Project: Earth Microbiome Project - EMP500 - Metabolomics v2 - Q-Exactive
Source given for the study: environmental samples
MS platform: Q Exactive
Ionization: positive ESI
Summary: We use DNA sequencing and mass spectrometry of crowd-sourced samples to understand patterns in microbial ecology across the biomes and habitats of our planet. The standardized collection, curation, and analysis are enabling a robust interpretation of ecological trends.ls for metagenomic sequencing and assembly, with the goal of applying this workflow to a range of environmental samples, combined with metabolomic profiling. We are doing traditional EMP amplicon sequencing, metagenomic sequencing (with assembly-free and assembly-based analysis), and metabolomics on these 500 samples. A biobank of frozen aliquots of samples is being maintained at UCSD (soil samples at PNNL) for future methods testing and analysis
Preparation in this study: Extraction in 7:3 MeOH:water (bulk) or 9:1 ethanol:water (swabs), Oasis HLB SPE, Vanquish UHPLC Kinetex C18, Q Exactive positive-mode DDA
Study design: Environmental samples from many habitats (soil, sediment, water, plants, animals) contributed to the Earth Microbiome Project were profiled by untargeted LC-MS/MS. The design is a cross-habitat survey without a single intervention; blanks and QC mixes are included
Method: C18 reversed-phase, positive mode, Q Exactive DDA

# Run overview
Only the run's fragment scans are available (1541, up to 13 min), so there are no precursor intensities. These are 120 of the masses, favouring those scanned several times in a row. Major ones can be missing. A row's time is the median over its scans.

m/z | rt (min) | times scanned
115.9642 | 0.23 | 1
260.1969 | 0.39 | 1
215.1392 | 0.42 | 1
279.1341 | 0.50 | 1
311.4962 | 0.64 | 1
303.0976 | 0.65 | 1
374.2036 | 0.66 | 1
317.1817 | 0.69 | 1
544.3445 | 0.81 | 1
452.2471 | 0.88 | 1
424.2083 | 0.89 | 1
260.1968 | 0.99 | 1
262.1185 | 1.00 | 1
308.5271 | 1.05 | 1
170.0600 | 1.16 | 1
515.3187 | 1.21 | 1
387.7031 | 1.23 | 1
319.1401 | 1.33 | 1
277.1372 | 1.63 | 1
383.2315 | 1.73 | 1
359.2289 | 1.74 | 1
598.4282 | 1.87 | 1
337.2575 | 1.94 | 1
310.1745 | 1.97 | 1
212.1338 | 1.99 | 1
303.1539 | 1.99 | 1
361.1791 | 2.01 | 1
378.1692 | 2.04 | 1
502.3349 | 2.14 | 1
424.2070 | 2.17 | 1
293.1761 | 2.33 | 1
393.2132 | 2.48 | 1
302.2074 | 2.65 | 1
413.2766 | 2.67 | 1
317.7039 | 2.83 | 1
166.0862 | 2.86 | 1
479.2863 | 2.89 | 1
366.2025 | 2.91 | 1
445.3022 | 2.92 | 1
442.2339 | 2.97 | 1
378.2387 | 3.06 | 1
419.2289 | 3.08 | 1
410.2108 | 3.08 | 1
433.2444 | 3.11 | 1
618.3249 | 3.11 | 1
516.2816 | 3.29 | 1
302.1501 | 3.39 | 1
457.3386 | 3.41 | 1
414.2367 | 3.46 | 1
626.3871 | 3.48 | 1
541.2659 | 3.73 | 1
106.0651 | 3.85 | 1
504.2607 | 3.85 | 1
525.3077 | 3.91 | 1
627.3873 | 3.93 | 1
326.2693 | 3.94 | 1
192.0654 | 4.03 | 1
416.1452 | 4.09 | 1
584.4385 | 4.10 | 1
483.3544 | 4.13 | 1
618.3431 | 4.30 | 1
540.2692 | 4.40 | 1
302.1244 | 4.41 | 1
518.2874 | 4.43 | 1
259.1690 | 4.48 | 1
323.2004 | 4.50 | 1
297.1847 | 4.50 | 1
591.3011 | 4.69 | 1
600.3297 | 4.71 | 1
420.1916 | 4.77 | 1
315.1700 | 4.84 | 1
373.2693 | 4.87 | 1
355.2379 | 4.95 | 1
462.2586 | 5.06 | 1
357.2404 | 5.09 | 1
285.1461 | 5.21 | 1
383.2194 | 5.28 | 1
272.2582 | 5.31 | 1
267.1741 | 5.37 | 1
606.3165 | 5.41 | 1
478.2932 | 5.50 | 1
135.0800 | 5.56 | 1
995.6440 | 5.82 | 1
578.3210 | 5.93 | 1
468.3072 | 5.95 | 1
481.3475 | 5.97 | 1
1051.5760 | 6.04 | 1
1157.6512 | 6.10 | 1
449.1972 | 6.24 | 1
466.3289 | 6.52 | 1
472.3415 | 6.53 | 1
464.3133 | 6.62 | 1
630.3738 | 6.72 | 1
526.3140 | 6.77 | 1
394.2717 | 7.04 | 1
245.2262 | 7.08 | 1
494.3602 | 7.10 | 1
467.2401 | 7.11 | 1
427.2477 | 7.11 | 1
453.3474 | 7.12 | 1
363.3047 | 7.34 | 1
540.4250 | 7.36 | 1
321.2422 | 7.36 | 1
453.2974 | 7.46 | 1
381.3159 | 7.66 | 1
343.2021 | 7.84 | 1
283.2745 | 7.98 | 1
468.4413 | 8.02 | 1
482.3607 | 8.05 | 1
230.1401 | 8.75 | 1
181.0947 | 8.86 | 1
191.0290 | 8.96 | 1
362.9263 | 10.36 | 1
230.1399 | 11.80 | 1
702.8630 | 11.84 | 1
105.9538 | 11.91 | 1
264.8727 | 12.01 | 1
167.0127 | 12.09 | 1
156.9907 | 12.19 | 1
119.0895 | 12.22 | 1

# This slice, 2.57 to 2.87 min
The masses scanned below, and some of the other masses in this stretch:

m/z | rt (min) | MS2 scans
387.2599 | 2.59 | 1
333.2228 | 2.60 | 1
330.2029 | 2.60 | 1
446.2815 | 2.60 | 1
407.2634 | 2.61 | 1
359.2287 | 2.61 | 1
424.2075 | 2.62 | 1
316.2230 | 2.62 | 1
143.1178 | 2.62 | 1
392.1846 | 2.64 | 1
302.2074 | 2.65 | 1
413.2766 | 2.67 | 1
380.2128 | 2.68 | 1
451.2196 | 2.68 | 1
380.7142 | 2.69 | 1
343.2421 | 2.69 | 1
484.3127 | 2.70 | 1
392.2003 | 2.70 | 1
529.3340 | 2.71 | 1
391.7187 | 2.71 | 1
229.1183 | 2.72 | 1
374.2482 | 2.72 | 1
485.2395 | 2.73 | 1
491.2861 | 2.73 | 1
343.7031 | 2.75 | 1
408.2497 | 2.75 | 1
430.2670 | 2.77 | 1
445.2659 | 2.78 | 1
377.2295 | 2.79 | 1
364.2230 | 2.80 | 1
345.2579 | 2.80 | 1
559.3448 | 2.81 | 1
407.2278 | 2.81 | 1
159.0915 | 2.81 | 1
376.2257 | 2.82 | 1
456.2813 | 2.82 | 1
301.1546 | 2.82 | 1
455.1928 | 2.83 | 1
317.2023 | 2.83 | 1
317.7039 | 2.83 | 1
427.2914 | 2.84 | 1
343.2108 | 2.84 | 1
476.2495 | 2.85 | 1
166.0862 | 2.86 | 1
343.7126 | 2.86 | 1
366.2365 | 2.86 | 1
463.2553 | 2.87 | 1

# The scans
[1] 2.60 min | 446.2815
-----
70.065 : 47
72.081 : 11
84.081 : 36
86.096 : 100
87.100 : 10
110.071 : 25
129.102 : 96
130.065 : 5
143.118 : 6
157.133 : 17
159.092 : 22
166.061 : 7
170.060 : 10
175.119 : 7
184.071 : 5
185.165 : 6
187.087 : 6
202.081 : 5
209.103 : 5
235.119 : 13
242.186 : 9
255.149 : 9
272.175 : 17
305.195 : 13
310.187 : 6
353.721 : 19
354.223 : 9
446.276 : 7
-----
Small ions: 159.092 C10H11N2+, 157.133 C8H17N2O+, 143.118 C7H15N2O+, 130.065 C9H8N+, 129.102 C6H13N2O+, 110.071 C5H8N3+, 86.096 C5H12N+, 84.081 C5H10N+, 72.081 C4H10N+, 70.065 C4H8N+. Commonly read as 159.092 (tryptophan immonium), 110.071 (histidine immonium), 84.081 (lysine or pipecolate immonium), though other structures fit. No formula scored well. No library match.

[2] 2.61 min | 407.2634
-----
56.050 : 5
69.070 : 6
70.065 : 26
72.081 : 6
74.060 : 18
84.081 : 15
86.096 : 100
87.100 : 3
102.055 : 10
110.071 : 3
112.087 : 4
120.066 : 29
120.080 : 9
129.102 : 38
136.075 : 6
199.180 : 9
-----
C21H35N4O4+; most likely C21H34N4O4 as [M+H]+. No structure assigned. (p = 0.94). Likely class: Polypeptides.
Peak formulas, by exact mass:
- 56.050 = C3H6N+
- 69.070 = C5H9+
- 70.065 = C4H8N+
- 72.081 = C4H10N+
- 74.060 = C3H8NO+
- 84.081 = C5H10N+
- 86.096 = C5H12N+
- 102.055 = C4H8NO2+
- 112.087 = C5H10N3+
- 120.066 = C4H10NO3+
- 120.080 = C8H10N+
- 129.102 = C6H13N2O+
- 136.075 = C8H10NO+
- 199.180 = C11H23N2O+

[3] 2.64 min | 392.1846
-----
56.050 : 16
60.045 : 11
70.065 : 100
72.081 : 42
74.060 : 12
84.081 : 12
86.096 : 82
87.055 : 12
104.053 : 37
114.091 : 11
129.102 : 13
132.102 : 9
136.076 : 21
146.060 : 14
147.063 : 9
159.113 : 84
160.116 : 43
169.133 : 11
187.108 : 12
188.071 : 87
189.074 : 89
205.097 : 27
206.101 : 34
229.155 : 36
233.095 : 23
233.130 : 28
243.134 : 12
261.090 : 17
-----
Small ions: 169.133 C9H17N2O+, 159.113 C7H15N2O2+, 136.076 C8H10NO+, 132.102 C6H14NO2+, 129.102 C6H13N2O+, 114.091 C6H12NO+, 87.055 C3H7N2O+, 86.096 C5H12N+, 84.081 C5H10N+, 74.060 C3H8NO+, 72.081 C4H10N+, 70.065 C4H8N+, 60.045 C2H6NO+, 56.050 C3H6N+. Commonly read as 136.076 (tyrosine immonium), 86.096 (leucine or isoleucine immonium), 70.065 (proline immonium), though other structures fit. Candidate ion formulas, none certain: C16H30N3O6S+ 0.44. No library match.

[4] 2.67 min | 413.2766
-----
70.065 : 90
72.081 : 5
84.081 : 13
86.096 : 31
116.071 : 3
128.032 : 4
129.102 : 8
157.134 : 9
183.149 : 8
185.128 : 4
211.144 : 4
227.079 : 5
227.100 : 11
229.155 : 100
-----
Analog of diprotin A (CCC(C)C(N)C(=O)N1CCCC1C(=O)NC(C(=O)O)C(C)CC); mass difference +71.0371, +C3H5NO. Ion C20H37N4O5+, neutral C20H36N4O5. The formula is firmer than the structure.
Peak formulas, by exact mass:
- 70.065 = C4H8N+
- 86.096 = C5H12N+
- 116.071 = C5H10NO2+
- 157.134 = C8H17N2O+
- 183.149 = C10H19N2O+
- 211.144 = C11H19N2O2+
- 229.155 = C11H21N2O3+ (C9H16N2O2 lost)

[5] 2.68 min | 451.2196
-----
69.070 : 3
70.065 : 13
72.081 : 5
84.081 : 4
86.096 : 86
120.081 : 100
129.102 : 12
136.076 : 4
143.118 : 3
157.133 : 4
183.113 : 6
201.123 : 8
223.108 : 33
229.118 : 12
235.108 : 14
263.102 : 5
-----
C21H31N4O7+; most likely C21H30N4O7 as [M+H]+. No structure assigned. (p = 0.94). Likely class: Polypeptides.
Structure candidates for C21H30N4O7 [M+H]+, most likely first:
- 22% CC(C)C(NC(=O)C(N)CCC(=O)O)C(=O)NC(Cc1ccccc1)C(=O)NCC(=O)O (in silico)
- 78% other
Peak formulas, by exact mass:
- 70.065 = C4H8N+
- 72.081 = C4H10N+
- 84.081 = C5H10N+
- 86.096 = C5H12N+
- 120.081 = C8H10N+
- 129.102 = C6H13N2O+
- 136.076 = C8H10NO+
- 157.133 = C8H17N2O+
- 183.113 = C9H15N2O2+
- 201.123 = C9H17N2O3+
- 223.108 = C11H15N2O3+
- 229.118 = C10H17N2O4+
- 235.108 = C12H15N2O3+
- 263.102 = C13H15N2O4+ (C8H16N2O3 lost)

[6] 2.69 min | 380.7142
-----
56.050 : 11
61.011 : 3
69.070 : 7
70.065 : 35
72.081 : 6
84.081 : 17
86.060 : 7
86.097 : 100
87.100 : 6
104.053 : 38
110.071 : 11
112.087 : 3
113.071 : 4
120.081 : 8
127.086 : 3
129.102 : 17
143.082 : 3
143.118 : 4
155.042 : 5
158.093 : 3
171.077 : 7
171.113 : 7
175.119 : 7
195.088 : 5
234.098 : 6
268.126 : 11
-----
Small ions: 171.113 C8H15N2O2+, 171.077 C7H11N2O3+, 129.102 C6H13N2O+, 120.081 C8H10N+, 110.071 C5H8N3+, 86.097 C5H12N+, 86.060 C4H8NO+, 84.081 C5H10N+, 72.081 C4H10N+, 70.065 C4H8N+, 69.070 C5H9+, 56.050 C3H6N+. Commonly read as 86.097 (leucine or isoleucine immonium), 84.081 (lysine or pipecolate immonium), 70.065 (proline immonium), though other structures fit. No formula scored well. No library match.

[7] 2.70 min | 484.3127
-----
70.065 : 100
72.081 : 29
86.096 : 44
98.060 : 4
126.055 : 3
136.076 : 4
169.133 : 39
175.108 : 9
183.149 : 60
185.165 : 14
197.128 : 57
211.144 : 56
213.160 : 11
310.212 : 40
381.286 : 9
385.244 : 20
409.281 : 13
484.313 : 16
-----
C23H42N5O6+; most likely C23H41N5O6 as [M+H]+. No structure assigned. (p = 1.00). Likely class: Polypeptides.
Peak formulas, by exact mass:
- 70.065 = C4H8N+
- 72.081 = C4H10N+
- 86.096 = C5H12N+
- 98.060 = C5H8NO+
- 169.133 = C9H17N2O+
- 175.108 = C7H15N2O3+
- 183.149 = C10H19N2O+
- 185.165 = C10H21N2O+
- 197.128 = C10H17N2O2+
- 211.144 = C11H19N2O2+
- 213.160 = C11H21N2O2+
- 310.212 = C16H28N3O3+ (C7H14N2O3 lost)
- 381.286 = C20H37N4O3+ (C3H5NO3 lost)
- 385.244 = C18H33N4O5+ (C5H9NO lost)
- 409.281 = C21H37N4O4+ (C2H5NO2 lost)
- 484.313 = C23H42N5O6+ (precursor)

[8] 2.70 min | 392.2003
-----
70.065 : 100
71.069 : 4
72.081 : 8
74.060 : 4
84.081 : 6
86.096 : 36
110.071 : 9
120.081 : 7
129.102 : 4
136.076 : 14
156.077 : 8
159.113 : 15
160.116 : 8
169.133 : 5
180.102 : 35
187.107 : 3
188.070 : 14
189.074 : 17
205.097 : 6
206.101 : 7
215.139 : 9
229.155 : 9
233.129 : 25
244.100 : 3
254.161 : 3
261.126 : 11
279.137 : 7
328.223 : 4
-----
Candidate ion formulas, none certain: C20H30N3O3S+ 0.67. If right, neutral C20H29N3O3S, [M+H]+. Under C20H30N3O3S+: assigned ions: 279.137 C19H19O2+, 233.129 C13H17N2O2+, 229.155 C11H21N2O3+, 215.139 C10H19N2O3+, 206.101 C12H16NS+, 205.097 C11H13N2O2+, 189.074 C12H13S+, 188.070 C11H10NO2+, 180.102 C10H14NO2+, 169.133 C9H17N2O+, 159.113 C7H15N2O2+, 156.077 C6H10N3O2+, 136.076 C8H10NO+, 120.081 C8H10N+, 110.071 C5H8N3+, 86.096 C5H12N+, 84.081 C5H10N+, 74.060 C3H8NO+, 72.081 C4H10N+, 70.065 C4H8N+. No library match.

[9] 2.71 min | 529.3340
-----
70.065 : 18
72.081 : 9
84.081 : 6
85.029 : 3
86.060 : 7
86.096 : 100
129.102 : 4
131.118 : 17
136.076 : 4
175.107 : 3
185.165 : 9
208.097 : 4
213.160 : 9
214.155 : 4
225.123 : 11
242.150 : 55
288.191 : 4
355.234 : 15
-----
C24H45N6O7+; most likely C24H44N6O7 as [M+H]+. No structure assigned. (p = 0.96). Likely class: Carboxylic acids and derivatives.
Peak formulas, by exact mass:
- 70.065 = C4H8N+
- 72.081 = C4H10N+
- 84.081 = C5H10N+
- 86.060 = C4H8NO+
- 86.096 = C5H12N+
- 131.118 = C6H15N2O+
- 136.076 = C8H10NO+
- 185.165 = C10H21N2O+
- 208.097 = C11H14NO3+
- 213.160 = C11H21N2O2+
- 214.155 = C10H20N3O2+
- 225.123 = C11H17N2O3+
- 242.150 = C11H20N3O3+
- 355.234 = C17H31N4O4+ (C7H14N2O3 lost)

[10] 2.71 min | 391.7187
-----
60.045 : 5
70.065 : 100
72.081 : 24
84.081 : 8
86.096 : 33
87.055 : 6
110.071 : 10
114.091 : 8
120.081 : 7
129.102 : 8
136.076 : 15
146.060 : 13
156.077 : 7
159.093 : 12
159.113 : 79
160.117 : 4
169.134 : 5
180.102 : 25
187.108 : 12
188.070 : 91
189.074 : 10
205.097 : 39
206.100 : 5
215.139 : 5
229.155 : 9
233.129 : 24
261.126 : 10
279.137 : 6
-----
Small ions: 159.113 C7H15N2O2+, 156.077 C6H10N3O2+, 136.076 C8H10NO+, 129.102 C6H13N2O+, 120.081 C8H10N+, 114.091 C6H12NO+, 110.071 C5H8N3+, 87.055 C3H7N2O+, 86.096 C5H12N+, 84.081 C5H10N+, 72.081 C4H10N+, 70.065 C4H8N+. Commonly read as 136.076 (tyrosine immonium), 86.096 (leucine or isoleucine immonium), 70.065 (proline immonium), though other structures fit. No formula scored well. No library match.

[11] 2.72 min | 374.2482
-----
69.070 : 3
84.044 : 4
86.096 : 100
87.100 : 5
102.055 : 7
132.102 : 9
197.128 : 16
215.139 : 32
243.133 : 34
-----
Small ions: 132.102 C6H14NO2+, 102.055 C4H8NO2+, 86.096 C5H12N+. Commonly read as 86.096 (leucine or isoleucine immonium), though other structures fit. No formula scored well. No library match.

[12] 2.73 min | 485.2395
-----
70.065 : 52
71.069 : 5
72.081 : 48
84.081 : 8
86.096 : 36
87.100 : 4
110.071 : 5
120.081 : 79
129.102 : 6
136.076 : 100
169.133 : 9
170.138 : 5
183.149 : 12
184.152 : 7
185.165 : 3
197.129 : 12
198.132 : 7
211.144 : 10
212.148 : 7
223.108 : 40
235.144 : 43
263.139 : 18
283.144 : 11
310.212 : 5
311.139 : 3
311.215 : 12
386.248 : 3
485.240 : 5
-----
C25H33N4O6+; most likely C25H32N4O6 as [M+H]+. No structure assigned. (p = 0.95). Likely class: Polypeptides.
Structure candidates for C25H32N4O6 [M+H]+, most likely first:
- 14% CC(C)C(NC(=O)C(N)Cc1ccc(O)cc1)C(=O)NCC(=O)NC(Cc1ccccc1)C(=O)O (in silico)
- 86% other
Peak formulas, by exact mass:
- 70.065 = C4H8N+
- 72.081 = C4H10N+
- 84.081 = C5H10N+
- 86.096 = C5H12N+
- 110.071 = C5H8N3+
- 120.081 = C8H10N+
- 129.102 = C6H13N2O+
- 136.076 = C8H10NO+
- 169.133 = C9H17N2O+
- 183.149 = C10H19N2O+
- 197.129 = C10H17N2O2+
- 211.144 = C11H19N2O2+
- 223.108 = C11H15N2O3+
- 235.144 = C13H19N2O2+
- 263.139 = C14H19N2O3+
- 283.144 = C17H19N2O2+
- 310.212 = C16H28N3O3+ (C9H5NO3 lost)
- 485.240 = C25H33N4O6+ (precursor)

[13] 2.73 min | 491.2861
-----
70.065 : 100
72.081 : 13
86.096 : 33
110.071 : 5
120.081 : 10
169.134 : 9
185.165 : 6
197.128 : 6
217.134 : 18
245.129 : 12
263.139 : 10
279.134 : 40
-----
C25H39N4O6+; most likely C25H38N4O6 as [M+H]+. No structure assigned. (p = 0.95).
Structure candidates for C25H38N4O6 [M+H]+, most likely first:
- 8% CCC(C)C(N)C(=O)NC(C(=O)N1CCCC1C(=O)NC(Cc1ccc(O)cc1)C(=O)O)C(C)C (in silico)
- 3% CCC(C)C(NC(=O)C(N)C(C)C)C(=O)N1CCCC1C(=O)NC(Cc1ccc(O)cc1)C(=O)O (in silico)
- 89% other
Peak formulas, by exact mass:
- 70.065 = C4H8N+
- 72.081 = C4H10N+
- 86.096 = C5H12N+
- 110.071 = C5H8N3+
- 120.081 = C8H10N+
- 169.134 = C9H17N2O+
- 185.165 = C10H21N2O+
- 197.128 = C10H17N2O2+
- 217.134 = C13H17N2O+
- 245.129 = C14H17N2O2+
- 263.139 = C14H19N2O3+
- 279.134 = C14H19N2O4+

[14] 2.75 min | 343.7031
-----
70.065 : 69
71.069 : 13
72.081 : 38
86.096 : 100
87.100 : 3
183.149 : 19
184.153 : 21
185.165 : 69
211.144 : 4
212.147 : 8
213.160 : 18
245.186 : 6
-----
Small ions: 86.096 C5H12N+, 72.081 C4H10N+, 70.065 C4H8N+. Commonly read as 86.096 (leucine or isoleucine immonium), 70.065 (proline immonium), though other structures fit. No formula scored well. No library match.

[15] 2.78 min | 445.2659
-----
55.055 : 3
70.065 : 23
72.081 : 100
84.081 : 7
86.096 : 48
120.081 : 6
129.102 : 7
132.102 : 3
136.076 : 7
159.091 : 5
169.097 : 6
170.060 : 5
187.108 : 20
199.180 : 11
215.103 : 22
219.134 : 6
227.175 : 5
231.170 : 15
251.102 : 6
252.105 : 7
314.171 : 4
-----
C20H37N4O7+; most likely C20H36N4O7 as [M+H]+. No structure assigned. (p = 0.95).
Peak formulas, by exact mass:
- 70.065 = C4H8N+
- 72.081 = C4H10N+
- 84.081 = C5H10N+
- 86.096 = C5H12N+
- 120.081 = C8H10N+
- 129.102 = C6H13N2O+
- 136.076 = C8H10NO+
- 159.091 = C10H11N2+
- 169.097 = C8H13N2O2+
- 170.060 = C11H8NO+
- 187.108 = C8H15N2O3+
- 199.180 = C11H23N2O+
- 215.103 = C9H15N2O4+
- 219.134 = C9H19N2O4+
- 227.175 = C12H23N2O2+
- 231.170 = C11H23N2O3+
- 314.171 = C14H24N3O5+ (C6H13NO2 lost)

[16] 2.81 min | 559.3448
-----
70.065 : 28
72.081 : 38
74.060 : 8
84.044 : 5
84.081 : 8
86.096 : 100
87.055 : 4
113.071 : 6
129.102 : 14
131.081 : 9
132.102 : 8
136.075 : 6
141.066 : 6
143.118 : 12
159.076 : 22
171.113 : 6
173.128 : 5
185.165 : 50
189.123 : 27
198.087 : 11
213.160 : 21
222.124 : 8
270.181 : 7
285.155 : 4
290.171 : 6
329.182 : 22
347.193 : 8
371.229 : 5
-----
Candidate ion formulas, none certain: C25H47N6O8+ 0.66. If right, neutral C25H46N6O8, [M+H]+. Under C25H47N6O8+: assigned ions: 371.229 C17H31N4O5+, 347.193 C14H27N4O6+, 329.182 C14H25N4O5+, 290.171 C12H24N3O5+, 270.181 C13H24N3O3+, 222.124 C11H16N3O2+, 213.160 C11H21N2O2+, 198.087 C8H12N3O3+, 189.123 C8H17N2O3+, 185.165 C10H21N2O+, 173.128 C8H17N2O2+, 171.113 C8H15N2O2+, 159.076 C6H11N2O3+, 143.118 C7H15N2O+, 141.066 C6H9N2O2+, 136.075 C8H10NO+, 132.102 C6H14NO2+, 131.081 C5H11N2O2+, 129.102 C6H13N2O+, 113.071 C5H9N2O+, 87.055 C3H7N2O+, 86.096 C5H12N+, 84.081 C5H10N+, 84.044 C4H6NO+, 74.060 C3H8NO+, 72.081 C4H10N+, 70.065 C4H8N+. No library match.

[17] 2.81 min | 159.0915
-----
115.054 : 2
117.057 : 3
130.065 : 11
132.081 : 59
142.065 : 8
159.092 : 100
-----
Ion formula C10H11N2+; adduct and structure open. (p = 1.00).
Peak formulas, by exact mass:
- 115.054 = C9H7+ (CH4N2 lost)
- 130.065 = C9H8N+ (CH3N lost)
- 132.081 = C9H10N+ (HCN lost)
- 142.065 = C10H8N+ (NH3 lost)
- 159.092 = C10H11N2+ (precursor)

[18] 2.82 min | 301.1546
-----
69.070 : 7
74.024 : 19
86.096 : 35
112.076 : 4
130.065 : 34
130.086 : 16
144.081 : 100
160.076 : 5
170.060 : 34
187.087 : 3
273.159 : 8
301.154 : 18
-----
Ion formula C17H21N2O3+; adduct and structure open. (p = 0.99).
Peak formulas, by exact mass:
- 69.070 = C5H9+
- 74.024 = C2H4NO2+
- 86.096 = C5H12N+
- 112.076 = C6H10NO+ (C11H11NO2 lost)
- 130.065 = C9H8N+ (C8H13NO3 lost)
- 130.086 = C6H12NO2+ (C11H9NO lost)
- 144.081 = C10H10N+ (C7H11NO3 lost)
- 160.076 = C10H10NO+ (C7H11NO2 lost)
- 170.060 = C11H8NO+ (C6H13NO2 lost)
- 273.159 = C16H21N2O2+ (CO lost)
- 301.154 = C17H21N2O3+ (precursor)

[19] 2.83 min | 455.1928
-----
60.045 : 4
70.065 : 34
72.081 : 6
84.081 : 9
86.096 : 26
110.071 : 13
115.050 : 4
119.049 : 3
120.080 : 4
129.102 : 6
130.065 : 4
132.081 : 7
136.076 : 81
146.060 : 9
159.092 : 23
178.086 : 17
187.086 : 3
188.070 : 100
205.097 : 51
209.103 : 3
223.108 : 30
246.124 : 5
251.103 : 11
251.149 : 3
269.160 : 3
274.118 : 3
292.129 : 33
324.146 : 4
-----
Likely NC(CO)C(=O)NC(Cc1ccc(O)cc1)C(=O)NC(Cc1c[nH]c2ccccc12)C(=O)O or a close isomer (C23H26N4O6, [M+H]+). (p = 0.70). Likely class: Polypeptides.
Peak formulas, by exact mass:
- 60.045 = C2H6NO+
- 70.065 = C4H8N+
- 72.081 = C4H10N+
- 84.081 = C5H10N+
- 86.096 = C5H12N+
- 110.071 = C5H8N3+
- 115.050 = C4H7N2O2+
- 120.080 = C8H10N+
- 129.102 = C6H13N2O+
- 130.065 = C9H8N+
- 132.081 = C9H10N+
- 136.076 = C8H10NO+
- 146.060 = C9H8NO+
- 159.092 = C10H11N2+
- 178.086 = C10H12NO2+
- 188.070 = C11H10NO2+
- 205.097 = C11H13N2O2+
- 223.108 = C11H15N2O3+
- 246.124 = C13H16N3O2+
- 251.103 = C12H15N2O4+
- 292.129 = C14H18N3O4+ (C9H9NO2 lost)

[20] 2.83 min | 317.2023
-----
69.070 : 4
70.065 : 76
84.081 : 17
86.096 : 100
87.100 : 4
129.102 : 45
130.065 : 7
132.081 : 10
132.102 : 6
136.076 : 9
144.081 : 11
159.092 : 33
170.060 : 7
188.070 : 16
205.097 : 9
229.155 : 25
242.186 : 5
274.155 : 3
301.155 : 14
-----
Small ions: 159.092 C10H11N2+, 144.081 C10H10N+, 132.102 C6H14NO2+, 132.081 C9H10N+, 130.065 C9H8N+, 129.102 C6H13N2O+, 86.096 C5H12N+, 84.081 C5H10N+, 70.065 C4H8N+. Commonly read as 159.092 (tryptophan immonium), 86.096 (leucine or isoleucine immonium), 84.081 (lysine or pipecolate immonium), though other structures fit. No formula scored well. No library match.

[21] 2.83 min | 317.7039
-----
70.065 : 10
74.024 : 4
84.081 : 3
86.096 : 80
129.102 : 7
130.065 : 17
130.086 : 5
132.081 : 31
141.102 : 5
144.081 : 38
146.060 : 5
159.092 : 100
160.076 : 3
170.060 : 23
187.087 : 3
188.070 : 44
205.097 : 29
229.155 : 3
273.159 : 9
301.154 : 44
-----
Small ions: 86.096 C5H12N+, 70.065 C4H8N+. Commonly read as 86.096 (leucine or isoleucine immonium), though other structures fit. No formula scored well. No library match.

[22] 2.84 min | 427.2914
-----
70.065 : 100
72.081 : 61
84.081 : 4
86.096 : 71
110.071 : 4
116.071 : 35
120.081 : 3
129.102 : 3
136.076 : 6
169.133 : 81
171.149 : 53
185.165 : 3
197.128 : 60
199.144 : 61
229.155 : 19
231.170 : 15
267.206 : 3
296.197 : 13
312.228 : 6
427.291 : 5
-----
C21H39N4O5+; most likely C21H38N4O5 as [M+H]+. No structure assigned. (p = 0.95).
Structure candidates for C21H38N4O5 [M+H]+, most likely first:
- 5% CC(C)CC(N)C(=O)NC(C(=O)NC(C(=O)N1CCCC1C(=O)O)C(C)C)C(C)C (in silico)
- 5% CCC(C)C(N)C(=O)NC(C(=O)NC(C(=O)N1CCCC1C(=O)O)C(C)C)C(C)C (in silico)
- 90% other
Peak formulas, by exact mass:
- 70.065 = C4H8N+
- 72.081 = C4H10N+
- 84.081 = C5H10N+
- 86.096 = C5H12N+
- 110.071 = C5H8N3+
- 116.071 = C5H10NO2+
- 136.076 = C8H10NO+
- 169.133 = C9H17N2O+
- 171.149 = C9H19N2O+
- 197.128 = C10H17N2O2+
- 199.144 = C10H19N2O2+
- 229.155 = C11H21N2O3+ (C10H18N2O2 lost)
- 231.170 = C11H23N2O3+ (C10H16N2O2 lost)
- 296.197 = C15H26N3O3+ (C6H13NO2 lost)
- 312.228 = C16H30N3O3+ (C5H9NO2 lost)
- 427.291 = C21H39N4O5+ (precursor)

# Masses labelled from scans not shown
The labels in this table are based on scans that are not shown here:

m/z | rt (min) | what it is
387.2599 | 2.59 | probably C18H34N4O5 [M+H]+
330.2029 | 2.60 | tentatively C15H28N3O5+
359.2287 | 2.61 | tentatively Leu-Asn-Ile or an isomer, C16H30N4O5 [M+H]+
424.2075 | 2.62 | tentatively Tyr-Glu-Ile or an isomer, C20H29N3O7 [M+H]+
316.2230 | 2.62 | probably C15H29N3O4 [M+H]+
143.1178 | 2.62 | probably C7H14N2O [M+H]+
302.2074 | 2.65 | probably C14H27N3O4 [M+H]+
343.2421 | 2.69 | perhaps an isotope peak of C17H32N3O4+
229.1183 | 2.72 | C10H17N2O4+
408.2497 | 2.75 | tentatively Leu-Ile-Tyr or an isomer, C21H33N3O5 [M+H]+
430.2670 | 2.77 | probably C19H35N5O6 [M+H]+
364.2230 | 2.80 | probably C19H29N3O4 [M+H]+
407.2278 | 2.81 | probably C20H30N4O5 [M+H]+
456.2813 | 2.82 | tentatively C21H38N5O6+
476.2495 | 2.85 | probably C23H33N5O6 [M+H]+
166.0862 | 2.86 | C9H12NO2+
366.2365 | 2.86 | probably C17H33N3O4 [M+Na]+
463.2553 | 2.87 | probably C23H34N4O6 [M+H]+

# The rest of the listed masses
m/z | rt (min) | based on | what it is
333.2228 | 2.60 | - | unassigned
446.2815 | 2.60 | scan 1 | unassigned
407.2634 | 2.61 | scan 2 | probably C21H34N4O4 [M+H]+
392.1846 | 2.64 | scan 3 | unassigned
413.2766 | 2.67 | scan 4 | C20H37N4O5+
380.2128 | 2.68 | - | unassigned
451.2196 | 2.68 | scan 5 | probably C21H30N4O7 [M+H]+
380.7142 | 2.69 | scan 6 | unassigned
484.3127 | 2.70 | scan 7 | probably C23H41N5O6 [M+H]+
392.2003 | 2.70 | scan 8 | unassigned
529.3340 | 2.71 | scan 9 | probably C24H44N6O7 [M+H]+
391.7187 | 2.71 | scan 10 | unassigned
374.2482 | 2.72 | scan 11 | unassigned
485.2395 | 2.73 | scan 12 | probably C25H32N4O6 [M+H]+
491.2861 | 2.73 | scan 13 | probably C25H38N4O6 [M+H]+
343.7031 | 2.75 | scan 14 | unassigned
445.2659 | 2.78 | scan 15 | probably C20H36N4O7 [M+H]+
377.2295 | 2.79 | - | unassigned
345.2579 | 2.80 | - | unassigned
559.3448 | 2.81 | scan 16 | unassigned
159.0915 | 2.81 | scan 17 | C10H11N2+
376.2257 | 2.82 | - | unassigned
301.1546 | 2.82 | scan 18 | C17H21N2O3+
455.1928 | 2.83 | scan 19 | likely NC(CO)C(=O)NC(Cc1ccc(O)cc1)C(=O)NC(Cc1c[nH]c2ccccc12)C(=O)O or an isomer, C23H26N4O6 [M+H]+
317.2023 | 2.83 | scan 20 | unassigned
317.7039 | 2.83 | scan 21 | unassigned
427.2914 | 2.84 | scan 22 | probably C21H38N4O5 [M+H]+
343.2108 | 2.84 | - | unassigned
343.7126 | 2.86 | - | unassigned